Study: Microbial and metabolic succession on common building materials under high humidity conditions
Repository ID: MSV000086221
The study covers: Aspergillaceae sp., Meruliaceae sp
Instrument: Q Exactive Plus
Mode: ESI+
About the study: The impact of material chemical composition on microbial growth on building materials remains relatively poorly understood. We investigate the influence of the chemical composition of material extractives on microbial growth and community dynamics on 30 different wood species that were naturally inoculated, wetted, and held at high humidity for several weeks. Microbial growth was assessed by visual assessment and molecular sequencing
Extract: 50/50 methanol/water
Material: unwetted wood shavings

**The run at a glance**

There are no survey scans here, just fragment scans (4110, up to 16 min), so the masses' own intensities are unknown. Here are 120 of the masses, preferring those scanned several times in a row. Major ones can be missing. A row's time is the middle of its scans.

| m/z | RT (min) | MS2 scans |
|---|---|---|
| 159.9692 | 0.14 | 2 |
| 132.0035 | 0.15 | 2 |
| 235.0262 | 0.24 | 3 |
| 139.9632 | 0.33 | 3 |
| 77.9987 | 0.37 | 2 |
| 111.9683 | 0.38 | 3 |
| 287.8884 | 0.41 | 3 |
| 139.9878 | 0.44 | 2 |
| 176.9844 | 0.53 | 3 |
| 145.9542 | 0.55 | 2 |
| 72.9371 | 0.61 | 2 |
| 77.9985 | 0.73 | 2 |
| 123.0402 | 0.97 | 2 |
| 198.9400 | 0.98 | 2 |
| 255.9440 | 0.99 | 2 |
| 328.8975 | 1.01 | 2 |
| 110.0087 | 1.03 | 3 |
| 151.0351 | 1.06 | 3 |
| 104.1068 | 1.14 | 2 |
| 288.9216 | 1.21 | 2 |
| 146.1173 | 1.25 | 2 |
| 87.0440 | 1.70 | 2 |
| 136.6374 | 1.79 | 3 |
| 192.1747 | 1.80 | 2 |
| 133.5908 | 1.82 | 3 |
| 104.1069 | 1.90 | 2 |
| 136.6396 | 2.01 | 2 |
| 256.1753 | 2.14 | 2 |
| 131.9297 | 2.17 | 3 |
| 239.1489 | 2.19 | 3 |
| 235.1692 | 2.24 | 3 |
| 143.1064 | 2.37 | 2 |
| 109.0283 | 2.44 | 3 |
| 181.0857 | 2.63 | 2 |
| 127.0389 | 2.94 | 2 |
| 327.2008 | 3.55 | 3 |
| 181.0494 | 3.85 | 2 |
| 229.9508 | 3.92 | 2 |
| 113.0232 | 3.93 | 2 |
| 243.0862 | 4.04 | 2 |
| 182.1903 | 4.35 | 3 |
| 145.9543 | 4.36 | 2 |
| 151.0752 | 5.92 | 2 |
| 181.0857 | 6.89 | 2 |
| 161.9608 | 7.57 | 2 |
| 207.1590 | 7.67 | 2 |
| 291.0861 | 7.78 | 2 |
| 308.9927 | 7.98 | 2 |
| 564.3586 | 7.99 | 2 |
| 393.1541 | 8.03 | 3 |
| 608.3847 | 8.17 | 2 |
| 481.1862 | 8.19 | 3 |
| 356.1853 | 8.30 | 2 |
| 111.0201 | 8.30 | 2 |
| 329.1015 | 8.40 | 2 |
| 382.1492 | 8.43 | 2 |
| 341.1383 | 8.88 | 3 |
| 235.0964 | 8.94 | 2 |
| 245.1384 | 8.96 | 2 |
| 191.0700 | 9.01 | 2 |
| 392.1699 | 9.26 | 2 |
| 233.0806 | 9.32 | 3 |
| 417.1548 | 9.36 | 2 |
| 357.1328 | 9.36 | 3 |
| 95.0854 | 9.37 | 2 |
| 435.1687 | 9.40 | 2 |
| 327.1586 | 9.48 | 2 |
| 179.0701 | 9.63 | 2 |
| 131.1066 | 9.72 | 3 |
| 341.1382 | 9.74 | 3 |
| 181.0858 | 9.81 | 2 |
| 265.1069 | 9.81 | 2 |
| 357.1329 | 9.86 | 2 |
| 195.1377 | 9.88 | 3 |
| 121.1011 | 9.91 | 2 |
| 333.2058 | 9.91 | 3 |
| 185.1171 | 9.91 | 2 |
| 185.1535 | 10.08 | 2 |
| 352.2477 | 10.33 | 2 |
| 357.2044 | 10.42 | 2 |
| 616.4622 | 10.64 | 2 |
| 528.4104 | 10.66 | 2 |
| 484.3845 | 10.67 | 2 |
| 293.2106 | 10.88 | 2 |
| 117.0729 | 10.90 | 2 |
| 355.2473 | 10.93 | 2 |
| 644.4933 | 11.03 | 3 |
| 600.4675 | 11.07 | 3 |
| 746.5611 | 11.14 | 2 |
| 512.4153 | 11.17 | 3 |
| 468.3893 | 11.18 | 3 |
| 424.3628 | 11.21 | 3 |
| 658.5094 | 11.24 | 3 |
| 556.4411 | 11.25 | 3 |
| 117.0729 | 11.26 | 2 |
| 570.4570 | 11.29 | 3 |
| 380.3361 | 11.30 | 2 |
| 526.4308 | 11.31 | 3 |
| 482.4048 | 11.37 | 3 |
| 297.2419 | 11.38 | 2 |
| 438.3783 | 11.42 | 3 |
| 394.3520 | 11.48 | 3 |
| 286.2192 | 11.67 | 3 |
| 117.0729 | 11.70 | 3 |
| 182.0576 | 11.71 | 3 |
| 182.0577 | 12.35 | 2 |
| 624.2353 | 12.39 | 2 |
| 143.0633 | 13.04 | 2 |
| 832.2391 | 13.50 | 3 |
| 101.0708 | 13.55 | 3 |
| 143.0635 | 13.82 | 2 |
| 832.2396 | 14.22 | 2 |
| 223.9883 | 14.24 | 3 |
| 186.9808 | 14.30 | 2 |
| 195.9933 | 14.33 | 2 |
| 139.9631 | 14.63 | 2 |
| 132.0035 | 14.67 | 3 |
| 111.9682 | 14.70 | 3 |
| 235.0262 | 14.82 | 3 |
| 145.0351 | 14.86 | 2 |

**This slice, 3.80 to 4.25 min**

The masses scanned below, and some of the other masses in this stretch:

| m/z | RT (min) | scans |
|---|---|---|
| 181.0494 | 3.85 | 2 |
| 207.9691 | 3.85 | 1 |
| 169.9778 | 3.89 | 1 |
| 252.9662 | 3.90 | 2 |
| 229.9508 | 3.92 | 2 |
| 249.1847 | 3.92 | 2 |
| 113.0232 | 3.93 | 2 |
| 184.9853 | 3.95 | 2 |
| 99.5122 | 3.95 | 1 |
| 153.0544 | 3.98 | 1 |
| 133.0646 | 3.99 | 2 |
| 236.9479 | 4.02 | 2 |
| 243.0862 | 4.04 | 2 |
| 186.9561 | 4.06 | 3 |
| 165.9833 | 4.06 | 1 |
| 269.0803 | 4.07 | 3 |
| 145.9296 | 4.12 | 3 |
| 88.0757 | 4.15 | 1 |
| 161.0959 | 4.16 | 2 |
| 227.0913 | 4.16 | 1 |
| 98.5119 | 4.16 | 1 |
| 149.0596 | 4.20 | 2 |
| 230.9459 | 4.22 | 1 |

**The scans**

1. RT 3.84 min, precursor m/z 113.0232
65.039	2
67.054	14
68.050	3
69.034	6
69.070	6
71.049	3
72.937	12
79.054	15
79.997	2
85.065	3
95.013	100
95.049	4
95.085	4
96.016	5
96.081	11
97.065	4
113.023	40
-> C5H5O3+; most likely C5H4O3 as [M+H]+. No structure assigned. Class: Furans.
Ranked candidates for C5H4O3 [M+H]+: 2-Furoic acid, O=C(O)c1ccco1: 36%; 3-Furoic acid, O=C(O)c1ccoc1: 3%; something else: 61%
Fragment ions: 113.023 = C5H5O3+ (precursor); 95.013 = C5H3O2+ loss of H2O; 69.034 = C4H5O+ loss of CO2

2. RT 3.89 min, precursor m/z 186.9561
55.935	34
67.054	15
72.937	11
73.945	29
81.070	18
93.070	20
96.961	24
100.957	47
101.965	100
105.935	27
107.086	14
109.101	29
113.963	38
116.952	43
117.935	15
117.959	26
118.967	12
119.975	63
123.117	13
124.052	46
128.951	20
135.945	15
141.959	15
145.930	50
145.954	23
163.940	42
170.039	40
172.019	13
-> Likely inorganic or metal-containing ion.

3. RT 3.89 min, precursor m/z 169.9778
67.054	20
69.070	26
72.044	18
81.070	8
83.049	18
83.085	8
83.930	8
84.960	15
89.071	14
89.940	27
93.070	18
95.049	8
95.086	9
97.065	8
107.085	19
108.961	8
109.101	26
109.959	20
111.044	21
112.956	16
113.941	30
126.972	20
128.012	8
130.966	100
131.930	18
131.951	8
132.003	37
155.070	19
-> Reads as iron adduct ion (FeC4H6N2O2+).

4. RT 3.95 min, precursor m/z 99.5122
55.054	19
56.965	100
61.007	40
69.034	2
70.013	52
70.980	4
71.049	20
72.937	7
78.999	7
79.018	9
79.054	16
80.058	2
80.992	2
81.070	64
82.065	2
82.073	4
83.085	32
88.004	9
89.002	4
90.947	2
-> Unassigned.

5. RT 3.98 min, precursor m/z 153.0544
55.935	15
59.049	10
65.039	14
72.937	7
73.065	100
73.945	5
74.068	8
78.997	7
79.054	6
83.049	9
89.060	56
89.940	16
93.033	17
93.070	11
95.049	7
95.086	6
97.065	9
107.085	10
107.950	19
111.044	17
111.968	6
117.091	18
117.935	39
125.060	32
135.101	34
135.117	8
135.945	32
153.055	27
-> The ion is C8H9O3+.

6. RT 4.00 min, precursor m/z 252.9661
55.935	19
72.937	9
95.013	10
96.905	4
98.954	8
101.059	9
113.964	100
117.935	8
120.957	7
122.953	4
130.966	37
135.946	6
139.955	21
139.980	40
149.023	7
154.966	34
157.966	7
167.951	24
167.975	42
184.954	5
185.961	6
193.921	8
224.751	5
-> Likely inorganic or metal-containing ion.

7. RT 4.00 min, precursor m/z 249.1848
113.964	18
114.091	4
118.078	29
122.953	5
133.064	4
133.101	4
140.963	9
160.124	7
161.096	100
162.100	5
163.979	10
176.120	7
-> C16H25O2+; most likely C16H24O2 as [M+H]+. No structure assigned. Class: Organooxygen compounds.
Fragment ions: 161.096 = C11H13O+ loss of C5H12O; 133.101 = C10H13+; 118.078 = C9H10+•

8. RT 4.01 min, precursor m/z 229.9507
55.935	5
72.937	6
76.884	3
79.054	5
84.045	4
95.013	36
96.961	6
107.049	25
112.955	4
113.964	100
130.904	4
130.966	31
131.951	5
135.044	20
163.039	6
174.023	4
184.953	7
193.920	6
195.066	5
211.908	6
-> Reads as iron adduct ion (FeC6H6O6+).

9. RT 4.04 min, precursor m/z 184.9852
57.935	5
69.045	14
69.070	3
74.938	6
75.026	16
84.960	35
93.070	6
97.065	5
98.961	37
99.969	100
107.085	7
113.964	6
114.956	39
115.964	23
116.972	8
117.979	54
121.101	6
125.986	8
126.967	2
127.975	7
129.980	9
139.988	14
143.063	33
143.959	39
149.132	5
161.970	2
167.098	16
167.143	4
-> Likely inorganic or metal-containing ion.

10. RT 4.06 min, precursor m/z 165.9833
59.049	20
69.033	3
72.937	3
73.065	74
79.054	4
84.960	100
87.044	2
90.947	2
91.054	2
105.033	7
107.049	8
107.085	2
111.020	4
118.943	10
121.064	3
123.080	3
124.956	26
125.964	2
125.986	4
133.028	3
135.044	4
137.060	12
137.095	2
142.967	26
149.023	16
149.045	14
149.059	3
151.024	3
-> Likely inorganic or metal-containing ion.

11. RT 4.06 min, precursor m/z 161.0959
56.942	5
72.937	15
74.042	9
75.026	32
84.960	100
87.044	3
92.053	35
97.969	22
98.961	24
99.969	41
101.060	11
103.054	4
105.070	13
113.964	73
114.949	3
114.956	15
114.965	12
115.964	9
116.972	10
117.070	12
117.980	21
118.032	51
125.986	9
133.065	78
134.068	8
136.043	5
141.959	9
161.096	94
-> Ion formula probably C11H13O+. Possibly formed in the source. Some main peaks are unassigned, so the spectrum may be mixed.

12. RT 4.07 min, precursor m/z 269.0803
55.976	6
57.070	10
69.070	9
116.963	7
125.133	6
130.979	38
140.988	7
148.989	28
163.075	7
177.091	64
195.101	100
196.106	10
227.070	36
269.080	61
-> Mass differences fit C2H2O to 227.070. By mass alone: 69.070 C5H9+, 57.070 C4H9+.

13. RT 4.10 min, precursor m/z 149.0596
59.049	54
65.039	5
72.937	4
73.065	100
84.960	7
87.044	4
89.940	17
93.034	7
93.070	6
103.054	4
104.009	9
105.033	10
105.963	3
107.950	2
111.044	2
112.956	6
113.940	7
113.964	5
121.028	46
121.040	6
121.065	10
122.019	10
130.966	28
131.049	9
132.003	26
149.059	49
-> The ion is C9H9O2+.

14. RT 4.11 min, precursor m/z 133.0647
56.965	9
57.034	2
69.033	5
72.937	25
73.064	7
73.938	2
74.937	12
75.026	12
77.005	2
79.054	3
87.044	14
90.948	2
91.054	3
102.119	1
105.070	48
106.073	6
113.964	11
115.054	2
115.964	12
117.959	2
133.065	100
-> The ion is C9H9O+.

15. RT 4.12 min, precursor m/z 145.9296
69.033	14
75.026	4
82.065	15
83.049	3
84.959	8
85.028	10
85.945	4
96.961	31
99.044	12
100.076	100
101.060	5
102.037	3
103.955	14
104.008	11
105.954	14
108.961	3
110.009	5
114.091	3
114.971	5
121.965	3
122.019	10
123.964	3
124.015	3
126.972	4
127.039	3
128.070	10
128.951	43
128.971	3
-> Reads as iron adduct ion (FeC2H2O4+).

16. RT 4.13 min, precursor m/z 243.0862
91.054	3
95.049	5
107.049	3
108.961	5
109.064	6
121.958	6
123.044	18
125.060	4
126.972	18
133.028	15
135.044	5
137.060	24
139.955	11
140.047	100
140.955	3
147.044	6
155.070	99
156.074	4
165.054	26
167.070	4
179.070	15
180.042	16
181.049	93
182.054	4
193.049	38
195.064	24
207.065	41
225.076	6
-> C11H15O6+; most likely C11H14O6 as [M+H]+. No structure assigned. Class: Organooxygen compounds.
Ranked candidates for C11H14O6 [M+H]+: 2,3-dihydroxy-1-(4-hydroxy-3,5-dimethoxyphenyl)propan-1-one, COc1cc(C(=O)C(O)CO)cc(OC)c1O: 48%; methyl 2-hydroxy-2-(4-hydroxy-3,5-dimethoxyphenyl)acetate, COC(=O)C(O)c1cc(OC)c(O)c(OC)c1: 4%; something else: 48%
Fragment ions: 225.076 = C11H13O5+ loss of H2O; 207.065 = C11H11O4+ loss of 2 H2O; 195.064 = C10H11O4+ loss of CH4O2; 193.049 = C10H9O4+; 181.049 = C9H9O4+ loss of C2H6O2; 180.042 = C9H8O4+•; 179.070 = C10H11O3+ loss of CH2O2 + H2O; 165.054 = C9H9O3+ loss of C2H6O3; 155.070 = C8H11O3+ loss of C3H4O3; 147.044 = C9H7O2+; 140.047 = C7H8O3+•; 137.060 = C8H9O2+; 135.044 = C8H7O2+; 133.028 = C8H5O2+; 123.044 = C7H7O2+; 109.064 = C7H9O+; 95.049 = C6H7O+

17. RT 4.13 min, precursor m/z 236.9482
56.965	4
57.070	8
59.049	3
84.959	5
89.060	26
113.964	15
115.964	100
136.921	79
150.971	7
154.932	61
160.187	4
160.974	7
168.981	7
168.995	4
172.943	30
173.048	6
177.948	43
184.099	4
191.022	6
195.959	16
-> Likely inorganic or metal-containing ion.

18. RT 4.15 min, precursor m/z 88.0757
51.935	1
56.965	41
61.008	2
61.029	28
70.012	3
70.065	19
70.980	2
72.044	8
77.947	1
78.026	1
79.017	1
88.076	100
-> C4H10NO+; most likely C4H9NO as [M+H]+. No structure assigned.

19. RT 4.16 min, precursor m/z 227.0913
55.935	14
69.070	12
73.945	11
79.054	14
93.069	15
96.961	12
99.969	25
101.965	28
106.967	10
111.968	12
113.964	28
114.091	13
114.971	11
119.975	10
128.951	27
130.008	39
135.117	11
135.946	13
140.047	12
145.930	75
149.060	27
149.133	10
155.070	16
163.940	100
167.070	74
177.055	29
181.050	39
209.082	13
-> C11H15O5+; most likely C11H14O5 as [M+H]+. No structure assigned. Some main peaks are unassigned, so the spectrum may be mixed.

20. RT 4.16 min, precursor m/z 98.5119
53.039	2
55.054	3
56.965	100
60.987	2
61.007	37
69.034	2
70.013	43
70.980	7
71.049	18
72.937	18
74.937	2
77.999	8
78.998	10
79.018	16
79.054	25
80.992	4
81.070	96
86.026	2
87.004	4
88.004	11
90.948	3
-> No confident match or formula.

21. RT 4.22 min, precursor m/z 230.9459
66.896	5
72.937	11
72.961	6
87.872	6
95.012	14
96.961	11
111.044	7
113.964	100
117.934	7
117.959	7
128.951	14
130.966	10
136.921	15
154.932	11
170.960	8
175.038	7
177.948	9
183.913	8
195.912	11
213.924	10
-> Likely inorganic or metal-containing ion.

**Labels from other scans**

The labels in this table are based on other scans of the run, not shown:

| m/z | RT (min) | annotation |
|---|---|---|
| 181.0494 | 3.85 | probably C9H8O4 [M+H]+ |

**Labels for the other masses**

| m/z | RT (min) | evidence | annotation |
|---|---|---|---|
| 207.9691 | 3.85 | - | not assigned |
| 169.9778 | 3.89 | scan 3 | probably an iron adduct ion |
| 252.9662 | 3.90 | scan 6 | probably an inorganic or metal-containing ion |
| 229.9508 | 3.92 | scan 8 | probably an iron adduct ion |
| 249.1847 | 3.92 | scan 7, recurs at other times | probably C16H24O2 [M+H]+ (perhaps background, or a peak's tail) |
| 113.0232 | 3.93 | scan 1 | probably C5H4O3 [M+H]+ |
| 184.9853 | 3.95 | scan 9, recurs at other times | probably an inorganic or metal-containing ion (perhaps background, or a peak's tail) |
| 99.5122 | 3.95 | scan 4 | not assigned |
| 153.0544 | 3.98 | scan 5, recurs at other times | probably C8H9O3+ (perhaps background, or a peak's tail) |
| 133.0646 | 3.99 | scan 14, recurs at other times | probably C9H9O+ (perhaps background, or a peak's tail) |
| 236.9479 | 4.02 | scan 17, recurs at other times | probably an inorganic or metal-containing ion (perhaps background, or a peak's tail) |
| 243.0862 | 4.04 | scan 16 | probably C11H14O6 [M+H]+ |
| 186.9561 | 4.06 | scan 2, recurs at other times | probably an inorganic or metal-containing ion (perhaps background, or a peak's tail) |
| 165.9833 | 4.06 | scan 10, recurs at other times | probably an inorganic or metal-containing ion (perhaps background, or a peak's tail) |
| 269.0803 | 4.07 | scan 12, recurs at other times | not assigned (perhaps background, or a peak's tail) |
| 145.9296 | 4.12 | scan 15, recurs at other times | probably an iron adduct ion (perhaps background, or a peak's tail) |
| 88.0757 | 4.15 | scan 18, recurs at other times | probably C4H9NO [M+H]+ (perhaps background, or a peak's tail) |
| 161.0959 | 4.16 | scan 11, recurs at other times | tentatively C11H13O+ (the spectrum may be mixed) (perhaps background, or a peak's tail) |
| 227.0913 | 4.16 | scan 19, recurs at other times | probably C11H14O5 [M+H]+ (the spectrum may be mixed) (perhaps background, or a peak's tail) |
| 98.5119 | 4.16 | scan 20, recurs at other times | not assigned (perhaps background, or a peak's tail) |
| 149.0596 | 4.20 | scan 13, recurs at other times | probably C9H9O2+ (perhaps background, or a peak's tail) |
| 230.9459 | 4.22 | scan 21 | probably an inorganic or metal-containing ion |